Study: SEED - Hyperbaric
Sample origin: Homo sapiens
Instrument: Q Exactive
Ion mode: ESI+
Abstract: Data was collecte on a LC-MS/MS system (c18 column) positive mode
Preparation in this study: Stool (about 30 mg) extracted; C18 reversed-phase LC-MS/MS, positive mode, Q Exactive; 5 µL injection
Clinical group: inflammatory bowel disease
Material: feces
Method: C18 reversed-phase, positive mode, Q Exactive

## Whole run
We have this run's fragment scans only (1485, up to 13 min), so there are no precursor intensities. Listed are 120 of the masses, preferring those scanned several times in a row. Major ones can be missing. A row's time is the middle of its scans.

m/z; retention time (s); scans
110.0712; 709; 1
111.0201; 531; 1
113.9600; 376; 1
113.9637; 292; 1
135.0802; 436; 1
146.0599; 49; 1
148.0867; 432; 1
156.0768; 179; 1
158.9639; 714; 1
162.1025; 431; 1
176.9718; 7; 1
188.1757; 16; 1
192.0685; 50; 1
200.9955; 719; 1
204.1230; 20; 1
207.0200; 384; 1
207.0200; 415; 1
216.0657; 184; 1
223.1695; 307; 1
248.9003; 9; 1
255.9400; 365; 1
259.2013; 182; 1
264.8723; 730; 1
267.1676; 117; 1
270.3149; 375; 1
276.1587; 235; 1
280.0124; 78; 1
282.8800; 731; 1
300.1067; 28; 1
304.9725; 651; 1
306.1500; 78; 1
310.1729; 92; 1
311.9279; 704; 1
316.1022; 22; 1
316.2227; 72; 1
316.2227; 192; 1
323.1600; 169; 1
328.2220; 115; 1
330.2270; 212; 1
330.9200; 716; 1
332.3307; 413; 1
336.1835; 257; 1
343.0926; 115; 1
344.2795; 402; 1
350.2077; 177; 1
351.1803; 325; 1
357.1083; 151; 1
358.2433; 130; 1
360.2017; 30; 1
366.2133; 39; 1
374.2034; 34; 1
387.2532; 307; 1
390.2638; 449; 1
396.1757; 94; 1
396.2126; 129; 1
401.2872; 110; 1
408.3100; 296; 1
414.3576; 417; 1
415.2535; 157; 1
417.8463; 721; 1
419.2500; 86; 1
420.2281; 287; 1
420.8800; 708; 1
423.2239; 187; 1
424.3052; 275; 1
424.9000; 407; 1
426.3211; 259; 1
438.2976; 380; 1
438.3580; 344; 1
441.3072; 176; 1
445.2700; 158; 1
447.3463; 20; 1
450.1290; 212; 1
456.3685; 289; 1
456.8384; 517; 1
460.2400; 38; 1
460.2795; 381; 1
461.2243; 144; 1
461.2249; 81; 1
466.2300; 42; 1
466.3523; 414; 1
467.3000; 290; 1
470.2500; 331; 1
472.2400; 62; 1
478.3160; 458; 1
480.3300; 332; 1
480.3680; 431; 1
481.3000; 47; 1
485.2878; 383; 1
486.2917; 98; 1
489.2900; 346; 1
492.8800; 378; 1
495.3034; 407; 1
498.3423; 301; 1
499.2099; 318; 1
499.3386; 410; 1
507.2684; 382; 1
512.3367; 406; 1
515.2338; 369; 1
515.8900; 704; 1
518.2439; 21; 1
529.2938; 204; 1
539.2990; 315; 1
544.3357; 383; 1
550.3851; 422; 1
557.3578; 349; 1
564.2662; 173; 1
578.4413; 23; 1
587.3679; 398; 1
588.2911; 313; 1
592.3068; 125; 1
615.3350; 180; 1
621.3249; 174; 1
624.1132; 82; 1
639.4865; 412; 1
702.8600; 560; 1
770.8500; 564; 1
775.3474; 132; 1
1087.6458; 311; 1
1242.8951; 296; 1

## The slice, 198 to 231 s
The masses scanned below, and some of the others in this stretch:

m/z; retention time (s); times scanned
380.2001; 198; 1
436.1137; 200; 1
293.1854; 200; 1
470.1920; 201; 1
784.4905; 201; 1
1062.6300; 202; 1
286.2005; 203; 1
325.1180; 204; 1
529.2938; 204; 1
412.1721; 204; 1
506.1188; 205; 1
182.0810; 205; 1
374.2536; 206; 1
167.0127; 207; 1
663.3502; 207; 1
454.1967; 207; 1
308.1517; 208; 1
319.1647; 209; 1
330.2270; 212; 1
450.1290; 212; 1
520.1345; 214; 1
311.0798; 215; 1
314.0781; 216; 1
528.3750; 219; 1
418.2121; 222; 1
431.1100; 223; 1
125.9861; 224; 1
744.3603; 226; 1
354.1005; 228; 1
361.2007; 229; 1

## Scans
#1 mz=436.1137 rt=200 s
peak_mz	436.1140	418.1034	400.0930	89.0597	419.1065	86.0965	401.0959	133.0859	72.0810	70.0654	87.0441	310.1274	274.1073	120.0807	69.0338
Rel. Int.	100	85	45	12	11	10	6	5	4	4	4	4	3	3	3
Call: Mass differences fit H2O to 418.1034, 2 H2O to 400.0930. Candidate ion formulas, none certain: C22H18N3O7+ 0.84. If right, neutral C22H17N3O7, [M+H]+. Assuming C22H18N3O7+: fragments: 418.1034 C22H16N3O6+, 400.0930 C22H14N3O5+, 89.0597 C4H9O2+, 87.0441 C4H7O2+, 70.0654 C4H8N+.

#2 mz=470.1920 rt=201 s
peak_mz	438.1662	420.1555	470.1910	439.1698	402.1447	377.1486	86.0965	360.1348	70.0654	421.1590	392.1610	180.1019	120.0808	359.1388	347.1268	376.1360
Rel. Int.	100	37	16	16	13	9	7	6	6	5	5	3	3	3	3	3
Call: C24H28N3O7+; most likely C24H27N3O7 as [M+H]+. No structure assigned.
Peak formulas, by exact mass: 470.1910 C24H28N3O7+ precursor; 438.1662 C23H24N3O6+; 420.1555 C23H22N3O5+; 402.1447 C23H20N3O4+; 392.1610 C22H22N3O4+; 377.1486 C22H21N2O4+; 360.1348 C21H18N3O3+; 86.0965 C5H12N+; 70.0654 C4H8N+

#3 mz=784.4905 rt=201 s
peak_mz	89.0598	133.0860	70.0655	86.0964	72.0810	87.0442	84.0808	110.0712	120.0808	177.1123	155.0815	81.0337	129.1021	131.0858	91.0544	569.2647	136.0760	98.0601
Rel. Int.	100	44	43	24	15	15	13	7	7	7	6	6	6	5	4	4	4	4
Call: Tentative composition C34H74NO18+. Likely class: Organooxygen compounds.
Peak formulas, by exact mass: 177.1123 C8H17O4+; 133.0860 C6H13O3+; 131.0858 C10H11+; 91.0544 C7H7+; 89.0598 C4H9O2+; 87.0442 C4H7O2+; 81.0337 C5H5O+

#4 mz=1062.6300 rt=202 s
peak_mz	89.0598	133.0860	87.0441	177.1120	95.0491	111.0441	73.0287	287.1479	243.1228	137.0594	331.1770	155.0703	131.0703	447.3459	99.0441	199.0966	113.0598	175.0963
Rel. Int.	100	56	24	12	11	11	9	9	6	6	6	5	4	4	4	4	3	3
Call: Fragments with one fitting formula: 155.0703 C8H11O3+, 133.0860 C6H13O3+, 111.0441 C6H7O2+, 95.0491 C6H7O+, 89.0598 C4H9O2+, 87.0441 C4H7O2+, 73.0287 C3H5O2+. Often a marker: 133.0860 (polyethylene glycol unit), 89.0598 (polyethylene glycol unit); isomers are possible.

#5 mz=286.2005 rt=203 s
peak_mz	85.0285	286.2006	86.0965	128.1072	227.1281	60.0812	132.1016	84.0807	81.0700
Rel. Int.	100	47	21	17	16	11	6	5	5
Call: acylcarnitine; CAR 8:1; C15H27NO4; [M+H]+. The chain is known only by its carbons and double bonds.
Peak formulas, by exact mass: 286.2006 C15H28NO4+ precursor; 227.1281 C12H19O4+; 132.1016 C6H14NO2+; 128.1072 C7H14NO+; 86.0965 C5H12N+; 85.0285 C4H5O2+; 84.0807 C5H10N+; 81.0700 C6H9+; 60.0812 C3H10N+

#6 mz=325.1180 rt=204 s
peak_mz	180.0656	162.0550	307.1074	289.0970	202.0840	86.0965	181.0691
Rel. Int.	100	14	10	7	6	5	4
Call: C18H17N2O4+; most likely C18H16N2O4 as [M+H]+. No structure assigned.
Peak formulas, by exact mass: 307.1074 C18H15N2O3+; 289.0970 C18H13N2O2+; 180.0656 C9H10NO3+; 162.0550 C9H8NO2+

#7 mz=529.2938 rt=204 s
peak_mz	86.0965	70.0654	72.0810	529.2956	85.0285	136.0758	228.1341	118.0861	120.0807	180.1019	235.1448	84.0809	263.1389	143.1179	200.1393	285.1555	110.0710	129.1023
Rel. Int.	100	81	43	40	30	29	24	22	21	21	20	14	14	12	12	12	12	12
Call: Fragments with one fitting formula: 143.1179 C7H15N2O+, 136.0758 C8H10NO+, 129.1023 C6H13N2O+, 120.0807 C8H10N+, 118.0861 C5H12NO2+, 110.0710 C5H8N3+, 86.0965 C5H12N+, 85.0285 C4H5O2+, 84.0809 C5H10N+, 72.0810 C4H10N+, 70.0654 C4H8N+. Often a marker: 136.0758 (tyrosine immonium), 120.0807 (phenylalanine immonium), 86.0965 (leucine or isoleucine immonium); isomers are possible.

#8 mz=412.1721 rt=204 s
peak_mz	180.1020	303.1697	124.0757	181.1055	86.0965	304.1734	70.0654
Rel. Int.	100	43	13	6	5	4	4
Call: Fragments with one fitting formula: 124.0757 C7H10NO+, 86.0965 C5H12N+. Candidate ion formulas, none certain: C18H26N3O8+ 0.32.

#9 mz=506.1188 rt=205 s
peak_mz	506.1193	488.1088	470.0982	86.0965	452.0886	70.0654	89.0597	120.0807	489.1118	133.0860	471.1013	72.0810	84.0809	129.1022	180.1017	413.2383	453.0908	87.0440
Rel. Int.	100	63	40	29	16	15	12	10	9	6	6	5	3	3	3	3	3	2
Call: Mass differences fit H2O to 488.1088, 2 H2O to 470.0982, 3 H2O to 452.0886. Candidate ion formulas, none certain: C25H20N3O9+ 0.54. If right, neutral C25H19N3O9, [M+H]+. Assuming C25H20N3O9+: peaks explained: 488.1088 C25H18N3O8+, 470.0982 C25H16N3O7+, 452.0886 C25H14N3O6+, 120.0807 C8H10N+, 89.0597 C4H9O2+, 84.0809 C5H10N+, 70.0654 C4H8N+.

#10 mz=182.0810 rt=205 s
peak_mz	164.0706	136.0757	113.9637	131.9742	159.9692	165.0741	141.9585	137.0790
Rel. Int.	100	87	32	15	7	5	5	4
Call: C9H12NO3+; most likely C9H11NO3 as [M+H]+. No structure assigned.
Peak formulas, by exact mass: 164.0706 C9H10NO2+; 136.0757 C8H10NO+

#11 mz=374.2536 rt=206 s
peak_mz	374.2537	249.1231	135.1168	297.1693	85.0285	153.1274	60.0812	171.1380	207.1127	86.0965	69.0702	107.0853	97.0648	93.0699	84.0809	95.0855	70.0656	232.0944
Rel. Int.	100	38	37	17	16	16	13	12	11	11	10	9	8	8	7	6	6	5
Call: Level 3: CAR 12:1;O2 | C19H35NO6 | [M+H]+. The places of the oxygens and of any double bond are not determined.
Peak formulas, by exact mass: 374.2537 C19H36NO6+ precursor; 297.1693 C16H25O5+; 171.1380 C10H19O2+; 153.1274 C10H17O+; 135.1168 C10H15+; 107.0853 C8H11+; 97.0648 C6H9O+; 95.0855 C7H11+; 93.0699 C7H9+; 86.0965 C5H12N+; 85.0285 C4H5O2+; 84.0809 C5H10N+; 70.0656 C4H8N+; 69.0702 C5H9+; 60.0812 C3H10N+

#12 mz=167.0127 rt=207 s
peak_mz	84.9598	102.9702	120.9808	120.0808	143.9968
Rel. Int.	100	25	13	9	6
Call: Probably not a sample metabolite as such: calcium adduct ion, CaC5H7N2O2+.

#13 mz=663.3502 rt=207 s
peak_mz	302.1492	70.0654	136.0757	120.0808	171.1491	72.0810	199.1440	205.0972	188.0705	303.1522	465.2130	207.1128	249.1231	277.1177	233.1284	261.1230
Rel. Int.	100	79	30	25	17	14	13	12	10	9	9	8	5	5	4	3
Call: C35H47N6O7+; most likely C35H46N6O7 as [M+H]+. No structure assigned.
Peak formulas, by exact mass: 465.2130 C25H29N4O5+; 302.1492 C16H20N3O3+; 277.1177 C14H17N2O4+; 249.1231 C13H17N2O3+; 233.1284 C13H17N2O2+; 207.1128 C11H15N2O2+; 205.0972 C11H13N2O2+; 199.1440 C10H19N2O2+; 188.0705 C11H10NO2+; 171.1491 C9H19N2O+; 136.0757 C8H10NO+; 120.0808 C8H10N+; 72.0810 C4H10N+; 70.0654 C4H8N+
Candidates for C35H46N6O7 [M+H]+, with the chance of each: Tynorphin, CC(C)C(N)C(=O)NC(C(=O)NC(Cc1ccc(O)cc1)C(=O)N1CCCC1C(=O)NC(Cc1c[nH]c2ccccc12)C(=O)O)C(C)C, p=48%; something else, p=52%

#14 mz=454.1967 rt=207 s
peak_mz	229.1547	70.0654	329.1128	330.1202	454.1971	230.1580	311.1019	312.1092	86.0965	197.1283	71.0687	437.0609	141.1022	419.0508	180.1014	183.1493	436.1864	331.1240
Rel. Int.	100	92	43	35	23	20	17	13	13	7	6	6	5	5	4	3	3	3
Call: Candidate ion formulas, none certain: C24H28N3O6+ 0.88. If right, neutral C24H27N3O6, [M+H]+. Assuming C24H28N3O6+: assigned ions: 329.1128 C17H17N2O5+, 311.1019 C17H15N2O4+, 229.1547 C11H21N2O3+, 197.1283 C10H17N2O2+, 141.1022 C7H13N2O+, 86.0965 C5H12N+, 70.0654 C4H8N+.

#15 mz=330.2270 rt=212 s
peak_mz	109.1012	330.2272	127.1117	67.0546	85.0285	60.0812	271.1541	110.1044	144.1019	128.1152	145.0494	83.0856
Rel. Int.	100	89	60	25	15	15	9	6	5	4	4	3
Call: C17H32NO5+; most likely C17H31NO5 as [M+H]+. No structure assigned.
Peak formulas, by exact mass: 330.2272 C17H32NO5+ precursor; 271.1541 C14H23O5+; 144.1019 C7H14NO2+; 127.1117 C8H15O+; 109.1012 C8H13+; 85.0285 C4H5O2+; 67.0546 C5H7+; 60.0812 C3H10N+

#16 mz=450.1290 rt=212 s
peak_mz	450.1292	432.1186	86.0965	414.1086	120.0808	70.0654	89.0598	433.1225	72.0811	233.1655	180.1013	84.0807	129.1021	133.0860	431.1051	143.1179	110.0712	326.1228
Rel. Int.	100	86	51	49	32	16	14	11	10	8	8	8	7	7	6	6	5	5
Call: Mass differences fit H2O to 432.1186, 2 H2O to 414.1086. Candidate ion formulas, none certain: C23H20N3O7+ 0.78; C15H24N5O9S+ 0.12. If right, neutral C23H19N3O7, [M+H]+. Assuming C23H20N3O7+: fragment formulas: 432.1186 C23H18N3O6+, 414.1086 C23H16N3O5+, 120.0808 C8H10N+, 110.0712 C5H8N3+, 89.0598 C4H9O2+, 84.0807 C5H10N+, 72.0811 C4H10N+, 70.0654 C4H8N+.

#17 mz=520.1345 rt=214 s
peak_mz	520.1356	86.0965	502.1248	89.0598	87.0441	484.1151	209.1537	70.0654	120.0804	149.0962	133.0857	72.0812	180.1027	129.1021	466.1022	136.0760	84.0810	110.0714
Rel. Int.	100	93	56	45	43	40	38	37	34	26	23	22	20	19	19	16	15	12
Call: Mass differences fit H2O to 502.1248, 2 H2O to 484.1151, 3 H2O to 466.1022. Candidate ion formulas, none certain: C26H22N3O9+ 0.53. If right, neutral C26H21N3O9, [M+H]+. Assuming C26H22N3O9+: peaks explained: 502.1248 C26H20N3O8+, 484.1151 C26H18N3O7+, 466.1022 C26H16N3O6+, 180.1027 C10H14NO2+, 149.0962 C10H13O+, 136.0760 C8H10NO+, 120.0804 C8H10N+, 110.0714 C5H8N3+, 89.0598 C4H9O2+, 87.0441 C4H7O2+, 84.0810 C5H10N+, 72.0812 C4H10N+, 70.0654 C4H8N+.

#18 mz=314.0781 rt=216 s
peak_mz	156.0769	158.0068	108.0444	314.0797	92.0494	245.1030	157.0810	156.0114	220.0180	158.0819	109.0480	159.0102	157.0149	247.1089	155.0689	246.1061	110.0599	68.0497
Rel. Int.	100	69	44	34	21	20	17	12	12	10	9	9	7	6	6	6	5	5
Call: Fragments with one fitting formula: 158.0819 C7H12NO3+, 156.0769 C6H10N3O2+, 108.0444 C6H6NO+, 92.0494 C6H6N+.

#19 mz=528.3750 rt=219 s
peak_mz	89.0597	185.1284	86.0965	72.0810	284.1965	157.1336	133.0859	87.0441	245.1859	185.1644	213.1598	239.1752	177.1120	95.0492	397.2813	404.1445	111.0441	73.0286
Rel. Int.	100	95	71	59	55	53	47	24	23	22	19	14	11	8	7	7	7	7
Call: C26H50N5O6+; most likely C26H49N5O6 as [M+H]+. No structure assigned.
Peak formulas, by exact mass: 397.2813 C20H37N4O4+; 284.1965 C14H26N3O3+; 245.1859 C12H25N2O3+; 239.1752 C13H23N2O2+; 213.1598 C11H21N2O2+; 185.1644 C10H21N2O+; 185.1284 C9H17N2O2+; 157.1336 C8H17N2O+; 111.0441 C6H7O2+; 95.0492 C6H7O+; 87.0441 C4H7O2+; 86.0965 C5H12N+; 73.0286 C3H5O2+; 72.0810 C4H10N+

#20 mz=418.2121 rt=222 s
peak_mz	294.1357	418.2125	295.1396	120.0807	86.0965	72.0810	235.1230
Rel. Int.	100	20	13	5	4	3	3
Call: Fragments with one fitting formula: 120.0807 C8H10N+.

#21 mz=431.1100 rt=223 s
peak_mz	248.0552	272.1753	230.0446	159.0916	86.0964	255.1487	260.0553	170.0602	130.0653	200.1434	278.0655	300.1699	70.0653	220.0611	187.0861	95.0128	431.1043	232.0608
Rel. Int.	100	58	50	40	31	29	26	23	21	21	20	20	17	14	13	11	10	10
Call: Fragments with one fitting formula: 159.0916 C10H11N2+, 130.0653 C9H8N+, 95.0128 C5H3O2+, 86.0964 C5H12N+, 70.0653 C4H8N+. Often a marker: 159.0916 (tryptophan immonium), 130.0653 (indole methylene), 86.0964 (leucine or isoleucine immonium); isomers are possible.

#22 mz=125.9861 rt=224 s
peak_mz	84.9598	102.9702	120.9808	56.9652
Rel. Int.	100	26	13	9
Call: Probably not a sample metabolite as such: calcium adduct ion, CaC3H4NO2+.

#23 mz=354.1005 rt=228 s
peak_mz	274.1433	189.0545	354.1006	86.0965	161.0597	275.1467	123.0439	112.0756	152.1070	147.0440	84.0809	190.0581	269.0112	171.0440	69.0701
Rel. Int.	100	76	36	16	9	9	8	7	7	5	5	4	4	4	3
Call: C16H20NO6S+; most likely C16H19NO6S as [M+H]+. No structure assigned.
Peak formulas, by exact mass: 354.1006 C16H20NO6S+ precursor; 274.1433 C16H20NO3+; 269.0112 C11H9O6S+; 189.0545 C11H9O3+; 161.0597 C10H9O2+; 152.1070 C9H14NO+; 147.0440 C9H7O2+; 123.0439 C7H7O2+; 112.0756 C6H10NO+; 86.0965 C5H12N+; 84.0809 C5H10N+
Candidates for C16H19NO6S [M+H]+, with the chance of each: O=C(C=CC=Cc1ccc(O)c(OS(=O)(=O)O)c1)N1CCCCC1 (in silico), p=8%; O=C(C=CC=Cc1ccc(OS(=O)(=O)O)c(O)c1)N1CCCCC1 (in silico), p=7%; something else, p=85%

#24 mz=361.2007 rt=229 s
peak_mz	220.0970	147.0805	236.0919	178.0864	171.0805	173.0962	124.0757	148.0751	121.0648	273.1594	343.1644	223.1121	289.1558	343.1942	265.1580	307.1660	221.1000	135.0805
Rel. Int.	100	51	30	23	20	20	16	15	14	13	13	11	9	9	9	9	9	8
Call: Composition C21H29O5+; not identified further. Much of the strong signal is not assigned to this ion.

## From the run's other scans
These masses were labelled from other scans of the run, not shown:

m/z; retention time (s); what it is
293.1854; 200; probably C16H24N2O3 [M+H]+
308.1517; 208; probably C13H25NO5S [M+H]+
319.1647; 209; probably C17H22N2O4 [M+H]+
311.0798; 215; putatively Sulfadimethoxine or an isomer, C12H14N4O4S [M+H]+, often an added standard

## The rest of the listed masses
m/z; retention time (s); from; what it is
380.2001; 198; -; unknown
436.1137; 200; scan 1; unknown
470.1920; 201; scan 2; probably C24H27N3O7 [M+H]+
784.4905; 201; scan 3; tentatively C34H74NO18+, in a PEG-type series, so probably a contaminant
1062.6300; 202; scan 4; unknown
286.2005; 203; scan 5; CAR 8:1, C15H27NO4 [M+H]+
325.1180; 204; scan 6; probably C18H16N2O4 [M+H]+
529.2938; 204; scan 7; unknown
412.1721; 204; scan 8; unknown
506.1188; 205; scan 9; unknown
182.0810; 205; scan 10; probably C9H11NO3 [M+H]+
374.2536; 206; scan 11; CAR 12:1;O2, C19H35NO6 [M+H]+
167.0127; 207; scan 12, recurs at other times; probably a calcium adduct ion (perhaps background, or a peak's tail)
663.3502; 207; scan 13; probably C35H46N6O7 [M+H]+
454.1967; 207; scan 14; unknown
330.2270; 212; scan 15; probably C17H31NO5 [M+H]+
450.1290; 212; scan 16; unknown
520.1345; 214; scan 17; unknown
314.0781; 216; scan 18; unknown
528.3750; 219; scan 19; probably C26H49N5O6 [M+H]+
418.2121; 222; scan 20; unknown
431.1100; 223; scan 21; unknown
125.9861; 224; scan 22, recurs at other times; probably a calcium adduct ion (perhaps background, or a peak's tail)
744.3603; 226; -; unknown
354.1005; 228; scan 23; probably C16H19NO6S [M+H]+
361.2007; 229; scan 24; probably C21H29O5+ (the spectrum may be mixed)